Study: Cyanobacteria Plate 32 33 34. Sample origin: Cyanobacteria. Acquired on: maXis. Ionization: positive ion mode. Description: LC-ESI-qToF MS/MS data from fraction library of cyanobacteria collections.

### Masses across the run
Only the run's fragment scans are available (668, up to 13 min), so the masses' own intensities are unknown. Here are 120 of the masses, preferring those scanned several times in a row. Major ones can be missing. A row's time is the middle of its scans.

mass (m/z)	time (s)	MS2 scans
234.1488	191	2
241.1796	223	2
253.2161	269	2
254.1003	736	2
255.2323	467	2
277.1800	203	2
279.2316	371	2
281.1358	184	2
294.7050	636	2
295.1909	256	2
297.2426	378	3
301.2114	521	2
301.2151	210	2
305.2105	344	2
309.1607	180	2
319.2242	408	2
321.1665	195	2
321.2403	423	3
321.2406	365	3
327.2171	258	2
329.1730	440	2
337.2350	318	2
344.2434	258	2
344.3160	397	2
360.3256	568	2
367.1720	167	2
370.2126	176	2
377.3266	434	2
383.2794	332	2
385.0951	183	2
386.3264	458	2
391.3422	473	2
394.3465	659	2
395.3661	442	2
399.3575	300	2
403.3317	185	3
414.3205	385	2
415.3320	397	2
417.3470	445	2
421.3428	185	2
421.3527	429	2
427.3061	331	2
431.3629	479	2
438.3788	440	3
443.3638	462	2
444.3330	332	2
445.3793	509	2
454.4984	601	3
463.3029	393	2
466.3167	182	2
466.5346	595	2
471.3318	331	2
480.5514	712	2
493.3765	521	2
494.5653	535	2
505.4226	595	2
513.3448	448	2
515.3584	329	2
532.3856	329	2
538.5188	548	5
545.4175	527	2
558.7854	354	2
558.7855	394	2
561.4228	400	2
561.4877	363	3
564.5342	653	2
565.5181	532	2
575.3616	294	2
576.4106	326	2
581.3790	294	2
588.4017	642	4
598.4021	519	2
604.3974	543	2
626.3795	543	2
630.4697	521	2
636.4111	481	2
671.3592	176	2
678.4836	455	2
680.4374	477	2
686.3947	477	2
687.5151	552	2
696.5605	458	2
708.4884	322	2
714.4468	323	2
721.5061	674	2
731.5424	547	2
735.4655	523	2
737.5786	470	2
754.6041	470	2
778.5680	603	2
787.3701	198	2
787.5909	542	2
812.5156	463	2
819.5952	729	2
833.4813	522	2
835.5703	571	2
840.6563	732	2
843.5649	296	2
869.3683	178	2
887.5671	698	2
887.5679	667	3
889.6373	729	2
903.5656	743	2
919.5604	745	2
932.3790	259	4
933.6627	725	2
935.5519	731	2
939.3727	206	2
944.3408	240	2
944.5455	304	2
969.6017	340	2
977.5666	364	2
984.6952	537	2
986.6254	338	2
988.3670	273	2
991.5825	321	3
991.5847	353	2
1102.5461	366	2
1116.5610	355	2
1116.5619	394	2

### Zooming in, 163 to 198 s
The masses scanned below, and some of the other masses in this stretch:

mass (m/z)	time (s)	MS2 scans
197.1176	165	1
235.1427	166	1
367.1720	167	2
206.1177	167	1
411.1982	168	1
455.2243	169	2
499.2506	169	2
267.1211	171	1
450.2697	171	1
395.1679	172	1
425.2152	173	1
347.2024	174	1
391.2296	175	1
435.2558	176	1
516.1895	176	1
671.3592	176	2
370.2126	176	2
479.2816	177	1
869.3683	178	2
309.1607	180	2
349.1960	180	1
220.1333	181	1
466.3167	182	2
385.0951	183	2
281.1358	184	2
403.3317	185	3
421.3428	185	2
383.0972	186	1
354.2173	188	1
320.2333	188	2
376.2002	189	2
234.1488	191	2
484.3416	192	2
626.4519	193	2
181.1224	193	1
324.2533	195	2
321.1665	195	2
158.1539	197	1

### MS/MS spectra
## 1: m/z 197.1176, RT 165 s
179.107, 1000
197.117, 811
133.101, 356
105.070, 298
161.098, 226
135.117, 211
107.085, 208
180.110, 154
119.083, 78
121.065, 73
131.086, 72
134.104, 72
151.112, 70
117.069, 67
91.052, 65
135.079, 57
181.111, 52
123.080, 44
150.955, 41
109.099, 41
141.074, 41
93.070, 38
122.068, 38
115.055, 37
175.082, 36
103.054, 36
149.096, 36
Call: The ion is C11H17O3+. (p = 1.00). Likely class: Benzofurans.
Peak formulas, by exact mass:
m/z 197.117 precursor
m/z 179.107 C11H15O2+ (H2O lost)
m/z 151.112 C10H15O+ (CH2O2 lost)
m/z 135.117 C10H15+ (CH2O3 lost)
m/z 133.101 C10H13+ (CH2O2 + H2O lost)
m/z 131.086 C10H11+
m/z 123.080 C8H11O+ (C3H6O2 lost)
m/z 121.065 C8H9O+ (C3H8O2 lost)
m/z 117.069 C9H9+
m/z 107.085 C8H11+ (C3H6O3 lost)
m/z 105.070 C8H9+ (C3H8O3 lost)

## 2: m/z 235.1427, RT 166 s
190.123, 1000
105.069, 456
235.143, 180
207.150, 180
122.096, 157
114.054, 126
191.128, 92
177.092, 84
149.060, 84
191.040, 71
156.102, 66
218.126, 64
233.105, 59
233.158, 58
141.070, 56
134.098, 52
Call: Likely formula C13H18N2O2 ([M+H]+, ion C13H19N2O2+). (p = 0.93). Likely class: Carboxylic acids and derivatives.
Peak formulas, by exact mass:
m/z 235.143 precursor
m/z 207.150 C12H19N2O+ (CO lost)
m/z 190.123 C12H16NO+ (CH3NO lost)
m/z 177.092 C11H13O2+ (C2H6N2 lost)
m/z 156.102 C8H14NO2+ (C5H5N lost)
m/z 149.060 C9H9O2+ (C4H10N2 lost)
m/z 141.070 C11H9+
m/z 122.096 C8H12N+
m/z 114.054 C5H8NO2+
m/z 105.069 C8H9+
Candidates for C13H18N2O2 [M+H]+, with the chance of each:
O=CNCCCC(=O)NCCc1ccccc1 (in silico) (17%)
something else (83%)

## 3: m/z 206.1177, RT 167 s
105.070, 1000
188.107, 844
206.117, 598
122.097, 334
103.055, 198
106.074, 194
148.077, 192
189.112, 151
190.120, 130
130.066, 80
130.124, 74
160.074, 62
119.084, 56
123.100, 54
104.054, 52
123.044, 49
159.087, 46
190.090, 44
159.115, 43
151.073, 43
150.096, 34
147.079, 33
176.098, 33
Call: Likely formula C12H15NO2 ([M+H]+, ion C12H16NO2+). (p = 0.98).
Peak formulas, by exact mass:
m/z 206.117 precursor
m/z 188.107 C12H14NO+ (H2O lost)
m/z 130.066 C9H8N+ (C3H8O2 lost)
m/z 123.044 C7H7O2+ (C5H9N lost)
m/z 122.097 C8H12N+ (C4H4O2 lost)
m/z 105.070 C8H9+
m/z 103.055 C8H7+

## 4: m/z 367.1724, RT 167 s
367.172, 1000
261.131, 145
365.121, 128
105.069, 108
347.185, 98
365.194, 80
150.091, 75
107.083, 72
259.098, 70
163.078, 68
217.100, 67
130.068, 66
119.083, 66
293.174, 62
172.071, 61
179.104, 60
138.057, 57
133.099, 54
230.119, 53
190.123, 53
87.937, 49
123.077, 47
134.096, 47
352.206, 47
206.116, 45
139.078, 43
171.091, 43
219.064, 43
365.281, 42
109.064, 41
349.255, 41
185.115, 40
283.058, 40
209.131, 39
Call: Ion formula probably C17H28NaO7+.

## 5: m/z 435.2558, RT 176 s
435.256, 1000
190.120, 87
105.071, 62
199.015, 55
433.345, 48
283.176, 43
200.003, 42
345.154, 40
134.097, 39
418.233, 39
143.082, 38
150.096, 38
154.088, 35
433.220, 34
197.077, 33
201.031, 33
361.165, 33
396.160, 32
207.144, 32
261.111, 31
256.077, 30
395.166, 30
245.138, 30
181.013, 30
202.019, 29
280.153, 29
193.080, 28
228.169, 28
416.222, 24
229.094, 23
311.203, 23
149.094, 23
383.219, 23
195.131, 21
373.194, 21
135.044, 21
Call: Low-mass fragments fit 134.097 C9H12N+, 105.071 C8H9+.

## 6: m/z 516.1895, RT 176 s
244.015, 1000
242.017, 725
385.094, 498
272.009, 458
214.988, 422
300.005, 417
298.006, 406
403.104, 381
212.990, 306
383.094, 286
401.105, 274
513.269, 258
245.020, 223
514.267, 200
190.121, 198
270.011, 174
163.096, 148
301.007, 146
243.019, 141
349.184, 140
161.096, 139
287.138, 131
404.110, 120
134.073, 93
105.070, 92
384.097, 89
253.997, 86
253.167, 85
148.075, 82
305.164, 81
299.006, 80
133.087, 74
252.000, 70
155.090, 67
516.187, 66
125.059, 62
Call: Low-mass fragments fit 133.087 C6H13O3+, 105.070 C8H9+.

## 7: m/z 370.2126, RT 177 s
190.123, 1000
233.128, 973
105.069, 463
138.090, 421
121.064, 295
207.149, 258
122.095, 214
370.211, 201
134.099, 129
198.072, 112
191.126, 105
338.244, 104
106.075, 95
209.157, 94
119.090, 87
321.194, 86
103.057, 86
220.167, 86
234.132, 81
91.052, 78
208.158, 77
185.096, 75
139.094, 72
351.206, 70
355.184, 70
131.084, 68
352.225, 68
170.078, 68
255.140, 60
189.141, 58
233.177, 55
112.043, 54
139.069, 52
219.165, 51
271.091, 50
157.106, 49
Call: Likely formula C21H27N3O3 ([M+H]+, ion C21H28N3O3+). (p = 0.93).
Peak formulas, by exact mass:
m/z 370.211 precursor
m/z 233.128 C13H17N2O2+
m/z 207.149 C12H19N2O+
m/z 190.123 C12H16NO+
m/z 185.096 C13H13O+
m/z 138.090 C8H12NO+
m/z 121.064 C8H9O+
m/z 105.069 C8H9+

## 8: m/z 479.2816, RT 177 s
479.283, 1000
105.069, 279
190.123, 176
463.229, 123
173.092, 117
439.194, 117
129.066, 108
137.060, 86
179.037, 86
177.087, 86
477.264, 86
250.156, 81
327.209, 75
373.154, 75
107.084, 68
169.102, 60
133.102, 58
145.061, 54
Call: Low-mass fragments fit 169.102 C13H13+, 133.102 C10H13+, 129.066 C5H9N2O2+.

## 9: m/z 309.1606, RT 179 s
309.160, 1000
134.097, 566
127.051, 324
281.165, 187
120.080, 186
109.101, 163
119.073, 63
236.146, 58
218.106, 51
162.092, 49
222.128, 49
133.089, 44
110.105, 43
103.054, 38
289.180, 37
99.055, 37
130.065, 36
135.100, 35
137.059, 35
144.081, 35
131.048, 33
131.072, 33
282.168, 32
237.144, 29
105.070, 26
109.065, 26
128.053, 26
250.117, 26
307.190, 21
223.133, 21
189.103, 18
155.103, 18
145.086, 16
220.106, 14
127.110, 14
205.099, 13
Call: Likely formula C19H20N2O2 ([M+H]+, ion C19H21N2O2+). (p = 0.93). Likely class: Carboxylic acids and derivatives.
Peak formulas, by exact mass:
m/z 309.160 precursor
m/z 281.165 C18H21N2O+ (CO lost)
m/z 222.128 C16H16N+ (C3H5NO2 lost)
m/z 162.092 C10H12NO+
m/z 144.081 C10H10N+
m/z 137.059 C8H9O2+
m/z 134.097 C9H12N+
m/z 131.048 C9H7O+
m/z 130.065 C9H8N+
m/z 127.051 C5H7N2O2+
m/z 120.080 C8H10N+
m/z 119.073 C8H9N+•
m/z 109.101 C8H13+
m/z 109.065 C7H9O+
m/z 105.070 C8H9+
m/z 103.054 C8H7+
m/z 99.055 C4H7N2O+
Candidates for C19H20N2O2 [M+H]+, with the chance of each:
3,6-dibenzyl-1-methylpiperazine-2,5-dione, CN1C(=O)C(Cc2ccccc2)NC(=O)C1Cc1ccccc1 (in silico) (16%)
CN1C(=O)C2CC3C=CC=CC3N2C(=O)C1Cc1ccccc1 (in silico) (3%)
something else (81%)

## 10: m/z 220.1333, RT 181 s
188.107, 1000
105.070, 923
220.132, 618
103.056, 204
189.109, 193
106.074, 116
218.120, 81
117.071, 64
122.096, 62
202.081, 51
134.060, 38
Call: Likely formula C13H17NO2 ([M+H]+, ion C13H18NO2+). (p = 0.72).
Peak formulas, by exact mass:
m/z 220.132 precursor
m/z 188.107 C12H14NO+ (CH4O lost)
m/z 122.096 C8H12N+ (C5H6O2 lost)
m/z 105.070 C8H9+

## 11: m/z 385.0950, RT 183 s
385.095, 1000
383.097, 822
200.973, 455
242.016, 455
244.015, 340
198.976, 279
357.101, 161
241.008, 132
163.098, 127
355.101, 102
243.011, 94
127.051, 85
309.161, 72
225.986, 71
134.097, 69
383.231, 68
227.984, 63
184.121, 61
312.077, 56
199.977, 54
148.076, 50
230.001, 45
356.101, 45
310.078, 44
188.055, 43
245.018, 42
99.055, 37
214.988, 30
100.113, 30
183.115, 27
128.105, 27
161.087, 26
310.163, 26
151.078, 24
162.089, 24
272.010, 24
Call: Precursor loses CO to 357.101. Low-mass fragments fit 134.097 C9H12N+.

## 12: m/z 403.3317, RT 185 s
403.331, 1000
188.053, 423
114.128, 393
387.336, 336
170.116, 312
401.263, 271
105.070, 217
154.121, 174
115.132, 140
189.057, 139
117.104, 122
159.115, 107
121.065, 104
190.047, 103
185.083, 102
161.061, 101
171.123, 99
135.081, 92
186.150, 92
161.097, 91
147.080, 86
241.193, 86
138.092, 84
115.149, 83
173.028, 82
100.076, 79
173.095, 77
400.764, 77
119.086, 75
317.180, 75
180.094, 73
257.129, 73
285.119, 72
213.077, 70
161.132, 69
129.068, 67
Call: Low-mass fragments fit 171.123 C7H15N4O+, 161.132 C12H17+, 138.092 C8H12NO+, 135.081 C9H11O+, 119.086 C9H11+, 115.149 C8H19+, 114.128 C7H16N+, 105.070 C8H9+.

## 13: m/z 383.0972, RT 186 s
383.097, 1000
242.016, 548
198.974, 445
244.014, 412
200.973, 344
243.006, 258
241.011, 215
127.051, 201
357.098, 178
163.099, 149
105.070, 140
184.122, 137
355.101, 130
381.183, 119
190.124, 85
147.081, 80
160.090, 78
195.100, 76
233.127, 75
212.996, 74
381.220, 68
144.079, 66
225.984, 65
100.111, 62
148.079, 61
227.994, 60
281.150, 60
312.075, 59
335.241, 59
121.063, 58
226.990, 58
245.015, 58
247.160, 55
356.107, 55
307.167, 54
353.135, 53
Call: Likely formula C17H23BrN2O3 ([M+H]+, ion C17H24BrN2O3+).

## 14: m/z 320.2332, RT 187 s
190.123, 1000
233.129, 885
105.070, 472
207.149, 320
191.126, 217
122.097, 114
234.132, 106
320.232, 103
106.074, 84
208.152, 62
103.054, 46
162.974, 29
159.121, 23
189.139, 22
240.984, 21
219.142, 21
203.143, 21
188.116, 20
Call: Likely formula C18H29N3O2 ([M+H]+, ion C18H30N3O2+). (p = 0.98). Likely class: Carboxylic acids and derivatives.
Peak formulas, by exact mass:
m/z 320.232 precursor
m/z 233.129 C13H17N2O2+ (C5H13N lost)
m/z 207.149 C12H19N2O+
m/z 190.123 C12H16NO+
m/z 122.097 C8H12N+
m/z 105.070 C8H9+
m/z 103.054 C8H7+

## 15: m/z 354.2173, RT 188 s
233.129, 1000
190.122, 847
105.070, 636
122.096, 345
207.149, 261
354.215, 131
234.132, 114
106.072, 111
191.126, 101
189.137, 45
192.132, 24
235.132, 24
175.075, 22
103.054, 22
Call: Likely formula C21H27N3O2 ([M+H]+, ion C21H28N3O2+). (p = 0.98).
Peak formulas, by exact mass:
m/z 354.215 precursor
m/z 233.129 C13H17N2O2+
m/z 207.149 C12H19N2O+
m/z 190.122 C12H16NO+
m/z 122.096 C8H12N+
m/z 105.070 C8H9+

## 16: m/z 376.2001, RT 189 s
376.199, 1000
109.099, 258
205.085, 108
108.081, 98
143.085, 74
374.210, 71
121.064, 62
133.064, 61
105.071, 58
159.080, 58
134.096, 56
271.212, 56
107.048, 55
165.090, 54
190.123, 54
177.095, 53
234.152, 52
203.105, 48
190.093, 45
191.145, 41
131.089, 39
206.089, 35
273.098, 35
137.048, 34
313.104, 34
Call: Appears at about the same time as scan 15, and the two masses fit one molecule, C21H27N3O2, as [M+H]+ there and [M+Na]+ here. So this ion is probably C21H27N3NaO2+.
Peak formulas, by exact mass:
m/z 376.199 precursor
m/z 273.098 C16H14N2NaO+
m/z 203.105 C11H16NaO2+
m/z 190.123 C12H16NO+
m/z 165.090 C10H13O2+
m/z 159.080 C11H11O+
m/z 143.085 C11H11+
m/z 137.048 C7H7NO2+•
m/z 134.096 C9H12N+
m/z 133.064 C9H9O+
m/z 121.064 C8H9O+
m/z 108.081 C7H10N+
m/z 105.071 C8H9+

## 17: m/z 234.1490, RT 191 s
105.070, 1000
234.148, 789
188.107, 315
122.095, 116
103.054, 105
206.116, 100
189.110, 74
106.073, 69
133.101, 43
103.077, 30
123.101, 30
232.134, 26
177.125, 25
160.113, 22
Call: The ion is C14H20NO2+. (p = 1.00).
Peak formulas, by exact mass:
m/z 234.148 precursor
m/z 206.116 C12H16NO2+ (C2H4 lost)
m/z 188.107 C12H14NO+ (C2H6O lost)
m/z 133.101 C10H13+
m/z 122.095 C8H12N+
m/z 105.070 C8H9+
m/z 103.054 C8H7+

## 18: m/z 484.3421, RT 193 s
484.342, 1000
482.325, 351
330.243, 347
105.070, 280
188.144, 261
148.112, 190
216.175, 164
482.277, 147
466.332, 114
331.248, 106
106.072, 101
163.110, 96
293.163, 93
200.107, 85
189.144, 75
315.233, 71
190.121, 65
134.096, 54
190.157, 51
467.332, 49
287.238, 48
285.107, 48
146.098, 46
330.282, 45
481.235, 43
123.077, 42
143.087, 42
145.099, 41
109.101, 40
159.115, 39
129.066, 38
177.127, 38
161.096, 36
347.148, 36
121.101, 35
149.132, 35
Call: Tentative formulas, best first: C30H46NO4+, score 0.90. Assuming C30H46NO4+: assigned ions: 466.332 C30H44NO3+, 330.243 C21H32NO2+, 315.233 C21H31O2+, 287.238 C20H31O+, 216.175 C15H22N+, 200.107 C13H14NO+, 190.121 C12H16NO+, 188.144 C13H18N+, 177.127 C12H17O+, 161.096 C11H13O+, 149.132 C11H17+, 148.112 C10H14N+, 134.096 C9H12N+, 121.101 C9H13+, 109.101 C8H13+, 105.070 C8H9+. Precursor loses H2O to 466.332.

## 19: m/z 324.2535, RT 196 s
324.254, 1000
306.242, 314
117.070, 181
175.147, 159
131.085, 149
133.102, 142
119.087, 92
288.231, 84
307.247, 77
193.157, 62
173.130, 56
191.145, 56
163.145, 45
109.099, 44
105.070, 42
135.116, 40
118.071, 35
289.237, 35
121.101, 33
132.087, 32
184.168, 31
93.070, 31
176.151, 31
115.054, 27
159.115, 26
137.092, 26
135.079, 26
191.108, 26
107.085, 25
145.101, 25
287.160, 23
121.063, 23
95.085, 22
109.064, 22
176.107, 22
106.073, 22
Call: Likely formula C19H33NO3 ([M+H]+, ion C19H34NO3+). (p = 0.86).
Peak formulas, by exact mass:
m/z 324.254 precursor
m/z 306.242 C19H32NO2+ (H2O lost)
m/z 288.231 C19H30NO+ (2 H2O lost)
m/z 193.157 C13H21O+
m/z 176.107 C11H14NO+
m/z 175.147 C13H19+
m/z 145.101 C11H13+
m/z 135.116 C10H15+
m/z 133.102 C10H13+
m/z 131.085 C10H11+
m/z 121.101 C9H13+
m/z 117.070 C9H9+
m/z 115.054 C9H7+
m/z 107.085 C8H11+
m/z 105.070 C8H9+
m/z 95.085 C7H11+
m/z 93.070 C7H9+

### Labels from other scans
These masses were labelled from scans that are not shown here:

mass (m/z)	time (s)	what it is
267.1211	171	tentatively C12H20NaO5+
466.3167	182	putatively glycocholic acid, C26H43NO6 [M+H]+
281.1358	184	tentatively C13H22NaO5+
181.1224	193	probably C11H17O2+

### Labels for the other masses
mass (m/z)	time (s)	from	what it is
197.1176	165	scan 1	C11H17O3+
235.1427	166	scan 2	probably C13H18N2O2 [M+H]+
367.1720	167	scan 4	tentatively C17H28NaO7+
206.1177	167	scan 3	probably C12H15NO2 [M+H]+
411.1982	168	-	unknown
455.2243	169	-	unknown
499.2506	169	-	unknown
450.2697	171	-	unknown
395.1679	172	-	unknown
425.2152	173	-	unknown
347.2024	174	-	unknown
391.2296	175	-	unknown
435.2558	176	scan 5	unknown
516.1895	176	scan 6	unknown
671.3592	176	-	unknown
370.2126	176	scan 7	probably C21H27N3O3 [M+H]+
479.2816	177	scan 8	unknown
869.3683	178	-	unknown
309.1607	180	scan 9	probably C19H20N2O2 [M+H]+
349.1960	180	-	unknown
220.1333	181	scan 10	probably C13H17NO2 [M+H]+
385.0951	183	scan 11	unknown
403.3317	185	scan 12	unknown
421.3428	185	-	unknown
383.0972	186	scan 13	probably C17H23BrN2O3 [M+H]+
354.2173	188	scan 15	probably C21H27N3O2 [M+H]+
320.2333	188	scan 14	probably C18H29N3O2 [M+H]+
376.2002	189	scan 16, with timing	probably [M+Na]+ of the molecule that gives 354.2173 (C21H27N3O2)
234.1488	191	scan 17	C14H20NO2+
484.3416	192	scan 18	unknown
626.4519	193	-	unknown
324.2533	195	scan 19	probably C19H33NO3 [M+H]+
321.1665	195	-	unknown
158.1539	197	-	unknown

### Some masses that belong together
- At 188 s, 2 masses probably come from one molecule, C21H27N3O2: 354.2173 [M+H]+ and 376.2002 [M+Na]+.